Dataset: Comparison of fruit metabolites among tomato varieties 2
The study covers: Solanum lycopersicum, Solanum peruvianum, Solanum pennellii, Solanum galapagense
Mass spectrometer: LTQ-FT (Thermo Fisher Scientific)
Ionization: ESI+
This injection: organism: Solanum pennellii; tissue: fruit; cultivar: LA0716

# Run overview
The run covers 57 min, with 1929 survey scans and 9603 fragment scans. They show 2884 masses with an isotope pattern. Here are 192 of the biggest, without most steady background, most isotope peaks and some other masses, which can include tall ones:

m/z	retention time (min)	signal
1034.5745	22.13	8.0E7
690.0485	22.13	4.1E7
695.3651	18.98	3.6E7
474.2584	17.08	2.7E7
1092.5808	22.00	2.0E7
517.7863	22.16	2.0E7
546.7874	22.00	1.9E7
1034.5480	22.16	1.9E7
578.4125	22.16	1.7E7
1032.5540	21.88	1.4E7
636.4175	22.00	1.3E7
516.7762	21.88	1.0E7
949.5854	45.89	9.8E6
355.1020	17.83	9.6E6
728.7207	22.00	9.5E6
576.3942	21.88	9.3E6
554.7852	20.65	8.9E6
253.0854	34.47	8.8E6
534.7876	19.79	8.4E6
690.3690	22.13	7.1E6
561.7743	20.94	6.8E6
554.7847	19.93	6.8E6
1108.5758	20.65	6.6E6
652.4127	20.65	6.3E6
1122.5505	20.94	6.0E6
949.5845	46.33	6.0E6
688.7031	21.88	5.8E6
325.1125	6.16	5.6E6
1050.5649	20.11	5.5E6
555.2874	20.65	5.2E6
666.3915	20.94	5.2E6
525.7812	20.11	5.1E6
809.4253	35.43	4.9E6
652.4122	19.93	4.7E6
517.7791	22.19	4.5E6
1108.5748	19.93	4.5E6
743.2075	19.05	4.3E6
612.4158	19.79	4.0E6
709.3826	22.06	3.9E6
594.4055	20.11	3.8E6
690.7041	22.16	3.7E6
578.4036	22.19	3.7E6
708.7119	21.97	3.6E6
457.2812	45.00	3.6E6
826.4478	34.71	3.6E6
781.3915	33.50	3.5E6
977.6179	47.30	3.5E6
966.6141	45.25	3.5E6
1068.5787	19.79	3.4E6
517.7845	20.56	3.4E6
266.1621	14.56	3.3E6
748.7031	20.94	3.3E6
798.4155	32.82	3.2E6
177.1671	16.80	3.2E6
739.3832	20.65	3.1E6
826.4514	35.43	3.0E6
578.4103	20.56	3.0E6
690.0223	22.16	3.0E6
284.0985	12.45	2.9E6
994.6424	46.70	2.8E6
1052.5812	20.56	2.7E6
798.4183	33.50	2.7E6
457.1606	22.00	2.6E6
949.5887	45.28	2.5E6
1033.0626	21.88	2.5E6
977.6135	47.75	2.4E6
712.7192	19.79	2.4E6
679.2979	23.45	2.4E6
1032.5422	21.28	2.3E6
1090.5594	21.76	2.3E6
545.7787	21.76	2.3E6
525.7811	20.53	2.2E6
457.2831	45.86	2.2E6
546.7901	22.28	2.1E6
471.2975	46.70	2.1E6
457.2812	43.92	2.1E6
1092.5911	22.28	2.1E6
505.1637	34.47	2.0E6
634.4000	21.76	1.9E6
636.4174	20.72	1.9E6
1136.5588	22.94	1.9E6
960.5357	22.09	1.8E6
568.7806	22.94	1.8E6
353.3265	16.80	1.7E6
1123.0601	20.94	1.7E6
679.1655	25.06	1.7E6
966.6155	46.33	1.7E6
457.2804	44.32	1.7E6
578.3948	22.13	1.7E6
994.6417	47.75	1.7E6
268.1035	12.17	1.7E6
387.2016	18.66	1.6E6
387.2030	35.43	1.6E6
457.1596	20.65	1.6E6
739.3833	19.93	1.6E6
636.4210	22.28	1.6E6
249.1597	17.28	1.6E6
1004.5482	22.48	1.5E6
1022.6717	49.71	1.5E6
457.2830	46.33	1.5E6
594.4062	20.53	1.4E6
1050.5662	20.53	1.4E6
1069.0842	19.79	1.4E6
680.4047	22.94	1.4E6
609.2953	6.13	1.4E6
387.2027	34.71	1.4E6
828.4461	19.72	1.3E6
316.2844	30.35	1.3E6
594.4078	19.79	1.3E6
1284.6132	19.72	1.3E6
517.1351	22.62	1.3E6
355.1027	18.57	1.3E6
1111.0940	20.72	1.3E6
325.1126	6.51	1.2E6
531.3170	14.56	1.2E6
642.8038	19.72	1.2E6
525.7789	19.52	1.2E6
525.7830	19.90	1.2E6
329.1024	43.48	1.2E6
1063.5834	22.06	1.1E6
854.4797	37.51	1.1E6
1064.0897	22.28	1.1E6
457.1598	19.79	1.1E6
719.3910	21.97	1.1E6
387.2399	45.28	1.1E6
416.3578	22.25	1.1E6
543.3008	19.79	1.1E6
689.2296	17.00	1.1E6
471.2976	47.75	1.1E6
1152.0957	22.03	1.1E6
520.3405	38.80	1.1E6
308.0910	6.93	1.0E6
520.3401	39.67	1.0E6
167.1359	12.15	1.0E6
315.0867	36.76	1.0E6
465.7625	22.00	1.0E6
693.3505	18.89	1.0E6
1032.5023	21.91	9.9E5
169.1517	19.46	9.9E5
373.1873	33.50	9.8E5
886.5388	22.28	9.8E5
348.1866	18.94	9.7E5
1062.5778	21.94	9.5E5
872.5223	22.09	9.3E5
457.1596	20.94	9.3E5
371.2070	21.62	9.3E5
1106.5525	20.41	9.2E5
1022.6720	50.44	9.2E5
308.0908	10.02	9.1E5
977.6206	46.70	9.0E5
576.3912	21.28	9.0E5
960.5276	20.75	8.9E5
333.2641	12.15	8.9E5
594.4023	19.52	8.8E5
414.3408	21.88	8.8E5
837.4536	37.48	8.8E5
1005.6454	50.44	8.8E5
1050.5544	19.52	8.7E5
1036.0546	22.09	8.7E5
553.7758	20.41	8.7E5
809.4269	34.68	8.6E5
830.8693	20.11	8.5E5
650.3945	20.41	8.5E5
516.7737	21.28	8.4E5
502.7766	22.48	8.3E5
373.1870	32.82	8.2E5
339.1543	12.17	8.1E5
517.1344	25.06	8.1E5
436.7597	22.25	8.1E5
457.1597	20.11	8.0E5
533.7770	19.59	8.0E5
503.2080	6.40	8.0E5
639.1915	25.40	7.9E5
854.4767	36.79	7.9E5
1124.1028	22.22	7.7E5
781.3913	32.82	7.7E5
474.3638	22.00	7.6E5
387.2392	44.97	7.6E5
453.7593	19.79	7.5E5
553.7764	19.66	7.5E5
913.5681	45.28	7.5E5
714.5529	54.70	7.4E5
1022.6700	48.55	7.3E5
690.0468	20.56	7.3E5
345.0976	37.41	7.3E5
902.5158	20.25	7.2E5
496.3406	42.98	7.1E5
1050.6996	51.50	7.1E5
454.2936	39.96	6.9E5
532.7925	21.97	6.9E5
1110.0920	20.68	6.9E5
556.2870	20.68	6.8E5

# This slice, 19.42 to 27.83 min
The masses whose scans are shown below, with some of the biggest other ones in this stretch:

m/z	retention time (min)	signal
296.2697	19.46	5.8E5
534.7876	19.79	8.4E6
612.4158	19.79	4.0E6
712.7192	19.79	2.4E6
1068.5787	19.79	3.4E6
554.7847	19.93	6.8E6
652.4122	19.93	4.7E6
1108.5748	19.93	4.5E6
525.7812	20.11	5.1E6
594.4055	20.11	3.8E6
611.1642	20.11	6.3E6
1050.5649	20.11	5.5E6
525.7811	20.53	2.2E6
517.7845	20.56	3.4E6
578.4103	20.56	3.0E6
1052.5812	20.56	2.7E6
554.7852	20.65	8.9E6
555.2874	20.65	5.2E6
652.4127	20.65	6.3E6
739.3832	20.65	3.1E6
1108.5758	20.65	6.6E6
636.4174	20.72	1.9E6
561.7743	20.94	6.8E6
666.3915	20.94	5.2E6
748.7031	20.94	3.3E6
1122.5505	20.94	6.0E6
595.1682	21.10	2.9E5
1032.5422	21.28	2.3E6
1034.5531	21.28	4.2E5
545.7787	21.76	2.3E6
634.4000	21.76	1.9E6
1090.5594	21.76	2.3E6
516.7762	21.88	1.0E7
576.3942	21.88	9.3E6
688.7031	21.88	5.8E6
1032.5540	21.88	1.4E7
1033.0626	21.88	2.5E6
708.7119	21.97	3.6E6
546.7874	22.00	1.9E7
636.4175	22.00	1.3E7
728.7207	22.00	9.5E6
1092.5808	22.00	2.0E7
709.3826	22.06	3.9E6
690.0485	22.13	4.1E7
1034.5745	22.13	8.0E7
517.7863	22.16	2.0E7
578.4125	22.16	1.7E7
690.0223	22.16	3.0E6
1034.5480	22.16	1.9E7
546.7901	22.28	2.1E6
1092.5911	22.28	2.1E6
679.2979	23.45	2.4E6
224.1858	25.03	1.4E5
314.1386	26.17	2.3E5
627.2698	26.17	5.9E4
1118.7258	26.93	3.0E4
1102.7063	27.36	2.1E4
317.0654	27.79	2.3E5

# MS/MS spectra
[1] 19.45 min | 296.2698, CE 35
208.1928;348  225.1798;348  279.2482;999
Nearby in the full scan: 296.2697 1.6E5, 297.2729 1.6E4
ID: Ion formula probably C17H34N3O+. This scan alone may not settle the call. Much of the strong signal is not assigned to this ion.

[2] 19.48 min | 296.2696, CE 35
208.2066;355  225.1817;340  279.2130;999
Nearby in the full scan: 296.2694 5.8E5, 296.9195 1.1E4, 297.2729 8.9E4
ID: Ion formula probably C17H34N3O+. This scan alone may not settle the call. Much of the strong signal is not assigned to this ion.

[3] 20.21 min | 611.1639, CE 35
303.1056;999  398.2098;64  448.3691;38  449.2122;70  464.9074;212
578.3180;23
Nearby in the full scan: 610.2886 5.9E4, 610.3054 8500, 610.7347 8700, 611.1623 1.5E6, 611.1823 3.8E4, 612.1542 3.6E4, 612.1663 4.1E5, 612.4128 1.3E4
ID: Ion formula probably C27H31O16+. This scan alone may not settle the call. (p = 0.77).
Fragment ions:
303.1056 = C13H19O8+

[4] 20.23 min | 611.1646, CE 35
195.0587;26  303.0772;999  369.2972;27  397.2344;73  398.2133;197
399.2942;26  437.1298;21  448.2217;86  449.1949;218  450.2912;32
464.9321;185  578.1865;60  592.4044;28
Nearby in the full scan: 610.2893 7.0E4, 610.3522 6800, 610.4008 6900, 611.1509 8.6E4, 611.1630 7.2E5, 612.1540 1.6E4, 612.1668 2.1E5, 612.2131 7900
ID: Ion formula probably C27H31O16+. This scan alone may not settle the call. Much of the strong signal is not assigned to this ion.

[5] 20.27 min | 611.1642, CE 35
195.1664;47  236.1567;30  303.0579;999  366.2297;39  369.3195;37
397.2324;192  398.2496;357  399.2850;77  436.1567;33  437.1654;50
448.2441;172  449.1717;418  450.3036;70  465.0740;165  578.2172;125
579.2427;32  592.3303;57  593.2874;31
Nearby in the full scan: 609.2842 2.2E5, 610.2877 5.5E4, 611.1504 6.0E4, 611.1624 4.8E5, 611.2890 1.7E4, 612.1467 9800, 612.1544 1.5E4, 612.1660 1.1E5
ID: Ion formula probably C27H31O16+. This scan alone may not settle the call. Much of the strong signal is not assigned to this ion.

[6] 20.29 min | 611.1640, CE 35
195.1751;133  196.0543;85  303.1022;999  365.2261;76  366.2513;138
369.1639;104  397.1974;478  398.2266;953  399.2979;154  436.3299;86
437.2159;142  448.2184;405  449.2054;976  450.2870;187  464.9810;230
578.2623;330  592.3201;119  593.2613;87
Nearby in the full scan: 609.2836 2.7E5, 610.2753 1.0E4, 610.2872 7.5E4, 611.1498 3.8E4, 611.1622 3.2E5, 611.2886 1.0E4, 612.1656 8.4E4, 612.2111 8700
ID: Ion formula probably C27H31O16+. This scan alone may not settle the call. Much of the strong signal is not assigned to this ion.

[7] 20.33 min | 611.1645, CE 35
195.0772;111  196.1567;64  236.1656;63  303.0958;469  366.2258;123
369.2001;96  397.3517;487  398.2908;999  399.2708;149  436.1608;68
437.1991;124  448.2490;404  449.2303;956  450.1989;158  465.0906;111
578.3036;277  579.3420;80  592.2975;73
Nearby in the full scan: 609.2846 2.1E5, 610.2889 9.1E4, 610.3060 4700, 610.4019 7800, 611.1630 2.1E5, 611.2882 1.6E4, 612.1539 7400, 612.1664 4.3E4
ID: Ion formula probably C27H31O16+. This scan alone may not settle the call. Much of the strong signal is not assigned to this ion.

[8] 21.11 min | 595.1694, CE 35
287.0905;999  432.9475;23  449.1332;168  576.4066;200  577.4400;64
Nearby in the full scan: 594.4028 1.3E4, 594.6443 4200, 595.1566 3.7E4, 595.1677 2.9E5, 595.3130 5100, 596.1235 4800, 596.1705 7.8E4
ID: Ion formula probably C27H31O15+. This scan alone may not settle the call. (p = 0.88).
Fragment ions:
287.0905 = C16H15O5+
449.1332 = C18H25O13+
Possible structures for C27H31O15 [M]+ (probability):
Cyanidin-3-O-rutinoside, CC1OC(OCC2OC(Oc3cc4c(O)cc(O)cc4[o+]c3-c3ccc(O)c(O)c3)C(O)C(O)C2O)C(O)C(O)C1O 0.26
something else 0.74

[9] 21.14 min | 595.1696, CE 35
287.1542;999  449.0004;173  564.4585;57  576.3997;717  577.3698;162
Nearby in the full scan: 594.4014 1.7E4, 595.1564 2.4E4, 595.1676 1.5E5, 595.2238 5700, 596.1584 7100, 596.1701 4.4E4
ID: Composition C27H31O15+; not identified further. This scan alone may not settle the call. Much of the strong signal is not assigned to this ion.

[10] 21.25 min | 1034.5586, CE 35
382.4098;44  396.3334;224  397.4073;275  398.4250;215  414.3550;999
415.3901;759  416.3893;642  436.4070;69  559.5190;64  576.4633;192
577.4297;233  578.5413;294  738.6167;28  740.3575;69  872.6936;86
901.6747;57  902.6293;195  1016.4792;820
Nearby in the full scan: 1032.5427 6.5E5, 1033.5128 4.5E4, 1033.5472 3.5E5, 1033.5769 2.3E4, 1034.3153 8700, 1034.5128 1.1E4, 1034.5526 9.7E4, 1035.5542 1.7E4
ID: Ion formula probably C50H84NO21+. (p = 0.52).
Fragment ions:
397.4073 = C26H53O2+
414.3550 = C24H48NO4+
415.3901 = C29H51O+
416.3893 = C28H50NO+
576.4633 = C35H62NO5+
740.3575 = C29H58NO20+

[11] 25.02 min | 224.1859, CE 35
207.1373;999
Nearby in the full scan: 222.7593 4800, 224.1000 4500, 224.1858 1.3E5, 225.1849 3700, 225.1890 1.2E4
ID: Ion formula probably C10H26NO4+. This ion alone may not settle the call. Much of the strong signal is not assigned to this ion.

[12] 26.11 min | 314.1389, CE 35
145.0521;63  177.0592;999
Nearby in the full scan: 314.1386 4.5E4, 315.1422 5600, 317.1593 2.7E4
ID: Ion formula probably C18H20NO4+. This scan alone may not settle the call. Much of the strong signal is not assigned to this ion.

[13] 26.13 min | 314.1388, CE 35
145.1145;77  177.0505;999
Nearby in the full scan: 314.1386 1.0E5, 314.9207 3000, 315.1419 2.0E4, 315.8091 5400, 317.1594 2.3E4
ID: Ion formula probably C18H20NO4+. Much of the strong signal is not assigned to this ion.

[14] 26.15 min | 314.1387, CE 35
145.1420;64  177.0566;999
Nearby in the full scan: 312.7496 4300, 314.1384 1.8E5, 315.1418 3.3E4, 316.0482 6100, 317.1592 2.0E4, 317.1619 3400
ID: Tentatively feruloyltyramine, COc1cc(C=CC(=O)NCCc2ccc(O)cc2)ccc1O or a related isomer (C18H19NO4, [M+H]+). (p = 0.68).
Possible structures for C18H19NO4 [M+H]+ (probability):
feruloyltyramine, COc1cc(C=CC(=O)NCCc2ccc(O)cc2)ccc1O 0.09
COc1ccc(C=CC(=O)NCCc2ccc(O)cc2)cc1O 0.06
something else 0.85

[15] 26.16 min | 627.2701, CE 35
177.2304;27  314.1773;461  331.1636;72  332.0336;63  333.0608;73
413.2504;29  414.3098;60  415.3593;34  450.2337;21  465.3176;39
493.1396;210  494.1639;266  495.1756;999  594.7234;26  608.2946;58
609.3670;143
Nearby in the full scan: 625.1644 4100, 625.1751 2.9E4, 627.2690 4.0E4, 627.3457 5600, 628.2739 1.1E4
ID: Tentatively feruloyltyramine, COc1cc(C=CC(=O)NCCc2ccc(O)cc2)ccc1O or a related isomer (C18H19NO4, [2M+H]+). This ion alone may not settle the call. (p = 0.57).
Fragment ions:
331.1636 = C18H23N2O4+
333.0608 = C16H13O8+

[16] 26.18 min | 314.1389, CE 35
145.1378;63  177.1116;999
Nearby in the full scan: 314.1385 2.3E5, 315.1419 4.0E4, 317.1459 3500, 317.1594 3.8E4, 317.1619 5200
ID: Ion formula probably C18H20NO4+. This scan alone may not settle the call.

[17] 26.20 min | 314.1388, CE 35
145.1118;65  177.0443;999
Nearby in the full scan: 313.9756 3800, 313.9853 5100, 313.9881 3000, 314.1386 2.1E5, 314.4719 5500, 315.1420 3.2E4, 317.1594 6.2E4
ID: Ion formula probably C18H20NO4+. This scan alone may not settle the call. Much of the strong signal is not assigned to this ion.

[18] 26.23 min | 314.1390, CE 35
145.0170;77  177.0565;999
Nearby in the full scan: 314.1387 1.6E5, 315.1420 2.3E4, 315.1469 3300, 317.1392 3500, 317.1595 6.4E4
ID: Tentatively feruloyltyramine, COc1cc(C=CC(=O)NCCc2ccc(O)cc2)ccc1O or a related isomer (C18H19NO4, [M+H]+). (p = 0.69).
Possible structures for C18H19NO4 [M+H]+ (probability):
feruloyltyramine, COc1cc(C=CC(=O)NCCc2ccc(O)cc2)ccc1O 0.13
COc1ccc(C=CC(=O)NCCc2ccc(O)cc2)cc1O 0.08
something else 0.79

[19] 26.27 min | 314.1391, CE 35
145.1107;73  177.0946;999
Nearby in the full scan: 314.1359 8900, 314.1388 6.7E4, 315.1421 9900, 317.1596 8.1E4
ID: Ion formula probably C18H20NO4+. This scan alone may not settle the call. Much of the strong signal is not assigned to this ion.

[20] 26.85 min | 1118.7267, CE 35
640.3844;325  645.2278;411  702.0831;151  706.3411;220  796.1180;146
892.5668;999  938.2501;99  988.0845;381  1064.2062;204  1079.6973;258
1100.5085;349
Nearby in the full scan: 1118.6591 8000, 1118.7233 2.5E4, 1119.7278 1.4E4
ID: Tentatively Aureobasidin A, CCC(C)C1NC(=O)C2CCCN2C(=O)C(Cc2ccccc2)N(C)C(=O)C(Cc2ccccc2)NC(=O)C(C(C)C)N(C)C(=O)C(C(C)CC)OC(=O)C(C(C)(C)O)N(C)C(=O)C(CC(C)C)NC(=O)C(C(C)C)N(C)C1=O or a related isomer (C60H92N8O11, [M+NH4]+). This ion alone may not settle the call. (p = 0.52)

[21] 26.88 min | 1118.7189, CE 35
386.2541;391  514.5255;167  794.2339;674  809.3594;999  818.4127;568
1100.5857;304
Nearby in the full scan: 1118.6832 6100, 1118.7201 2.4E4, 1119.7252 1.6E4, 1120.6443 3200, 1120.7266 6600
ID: Ion formula probably C60H96N9O11+. This ion alone may not settle the call. Much of the strong signal is not assigned to this ion.

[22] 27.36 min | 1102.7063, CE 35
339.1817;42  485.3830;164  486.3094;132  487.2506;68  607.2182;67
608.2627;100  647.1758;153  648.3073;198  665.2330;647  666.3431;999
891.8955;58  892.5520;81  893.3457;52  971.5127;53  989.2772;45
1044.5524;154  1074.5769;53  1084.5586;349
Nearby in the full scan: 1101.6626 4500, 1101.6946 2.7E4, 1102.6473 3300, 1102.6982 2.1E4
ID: Tentatively Aureobasidin A, CCC(C)C1NC(=O)C2CCCN2C(=O)C(Cc2ccccc2)N(C)C(=O)C(Cc2ccccc2)NC(=O)C(C(C)C)N(C)C(=O)C(C(C)CC)OC(=O)C(C(C)(C)O)N(C)C(=O)C(CC(C)C)NC(=O)C(C(C)C)N(C)C1=O or a related isomer (C60H92N8O11, [M+H]+). The selected precursor is its M+1 isotope peak. (p = 0.54)

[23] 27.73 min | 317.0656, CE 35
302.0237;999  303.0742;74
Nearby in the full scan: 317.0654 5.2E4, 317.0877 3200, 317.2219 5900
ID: Ion formula probably C16H13O7+. This scan alone may not settle the call. Much of the strong signal is not assigned to this ion.

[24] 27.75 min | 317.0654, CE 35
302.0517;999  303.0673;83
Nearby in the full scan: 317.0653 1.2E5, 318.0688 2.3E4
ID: Ion formula probably C16H13O7+. This scan alone may not settle the call. Much of the strong signal is not assigned to this ion.

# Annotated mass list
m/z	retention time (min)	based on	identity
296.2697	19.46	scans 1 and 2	tentatively C17H34N3O+ (the spectrum may be mixed)
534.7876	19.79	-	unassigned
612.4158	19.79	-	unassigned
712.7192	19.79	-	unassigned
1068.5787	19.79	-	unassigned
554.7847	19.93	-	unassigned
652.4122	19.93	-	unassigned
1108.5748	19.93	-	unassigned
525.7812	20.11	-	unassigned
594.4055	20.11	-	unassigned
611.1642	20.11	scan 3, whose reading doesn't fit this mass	unassigned
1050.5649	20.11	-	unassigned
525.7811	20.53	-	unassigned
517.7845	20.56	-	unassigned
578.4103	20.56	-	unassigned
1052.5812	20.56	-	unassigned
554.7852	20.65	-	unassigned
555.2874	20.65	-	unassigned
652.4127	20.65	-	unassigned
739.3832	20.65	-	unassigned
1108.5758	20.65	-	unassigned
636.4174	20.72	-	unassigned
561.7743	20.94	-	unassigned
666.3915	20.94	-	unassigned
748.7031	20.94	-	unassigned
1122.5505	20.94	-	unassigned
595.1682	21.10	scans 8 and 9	tentatively C27H31O15+
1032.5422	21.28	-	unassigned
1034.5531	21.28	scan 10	tentatively C50H84NO21+
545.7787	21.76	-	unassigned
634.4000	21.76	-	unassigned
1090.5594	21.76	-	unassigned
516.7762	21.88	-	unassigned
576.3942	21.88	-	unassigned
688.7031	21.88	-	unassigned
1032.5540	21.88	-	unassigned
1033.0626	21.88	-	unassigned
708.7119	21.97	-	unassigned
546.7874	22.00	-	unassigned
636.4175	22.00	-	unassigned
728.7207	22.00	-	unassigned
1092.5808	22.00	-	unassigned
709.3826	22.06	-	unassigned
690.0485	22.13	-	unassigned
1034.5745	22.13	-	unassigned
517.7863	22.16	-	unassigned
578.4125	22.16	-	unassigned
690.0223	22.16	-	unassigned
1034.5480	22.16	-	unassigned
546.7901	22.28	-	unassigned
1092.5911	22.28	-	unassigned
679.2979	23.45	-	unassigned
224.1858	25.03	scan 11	tentatively C10H26NO4+ (the spectrum may be mixed)
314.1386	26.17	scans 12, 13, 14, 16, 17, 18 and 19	tentatively feruloyltyramine or an isomer, C18H19NO4 [M+H]+
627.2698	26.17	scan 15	tentatively feruloyltyramine or an isomer, C18H19NO4 [2M+H]+
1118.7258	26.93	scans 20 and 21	tentatively Aureobasidin A or an isomer, C60H92N8O11 [M+NH4]+
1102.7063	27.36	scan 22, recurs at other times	perhaps an isotope peak of C60H93N8O11+ (perhaps background, or a peak's tail)
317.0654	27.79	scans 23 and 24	tentatively C16H13O7+ (the spectrum may be mixed)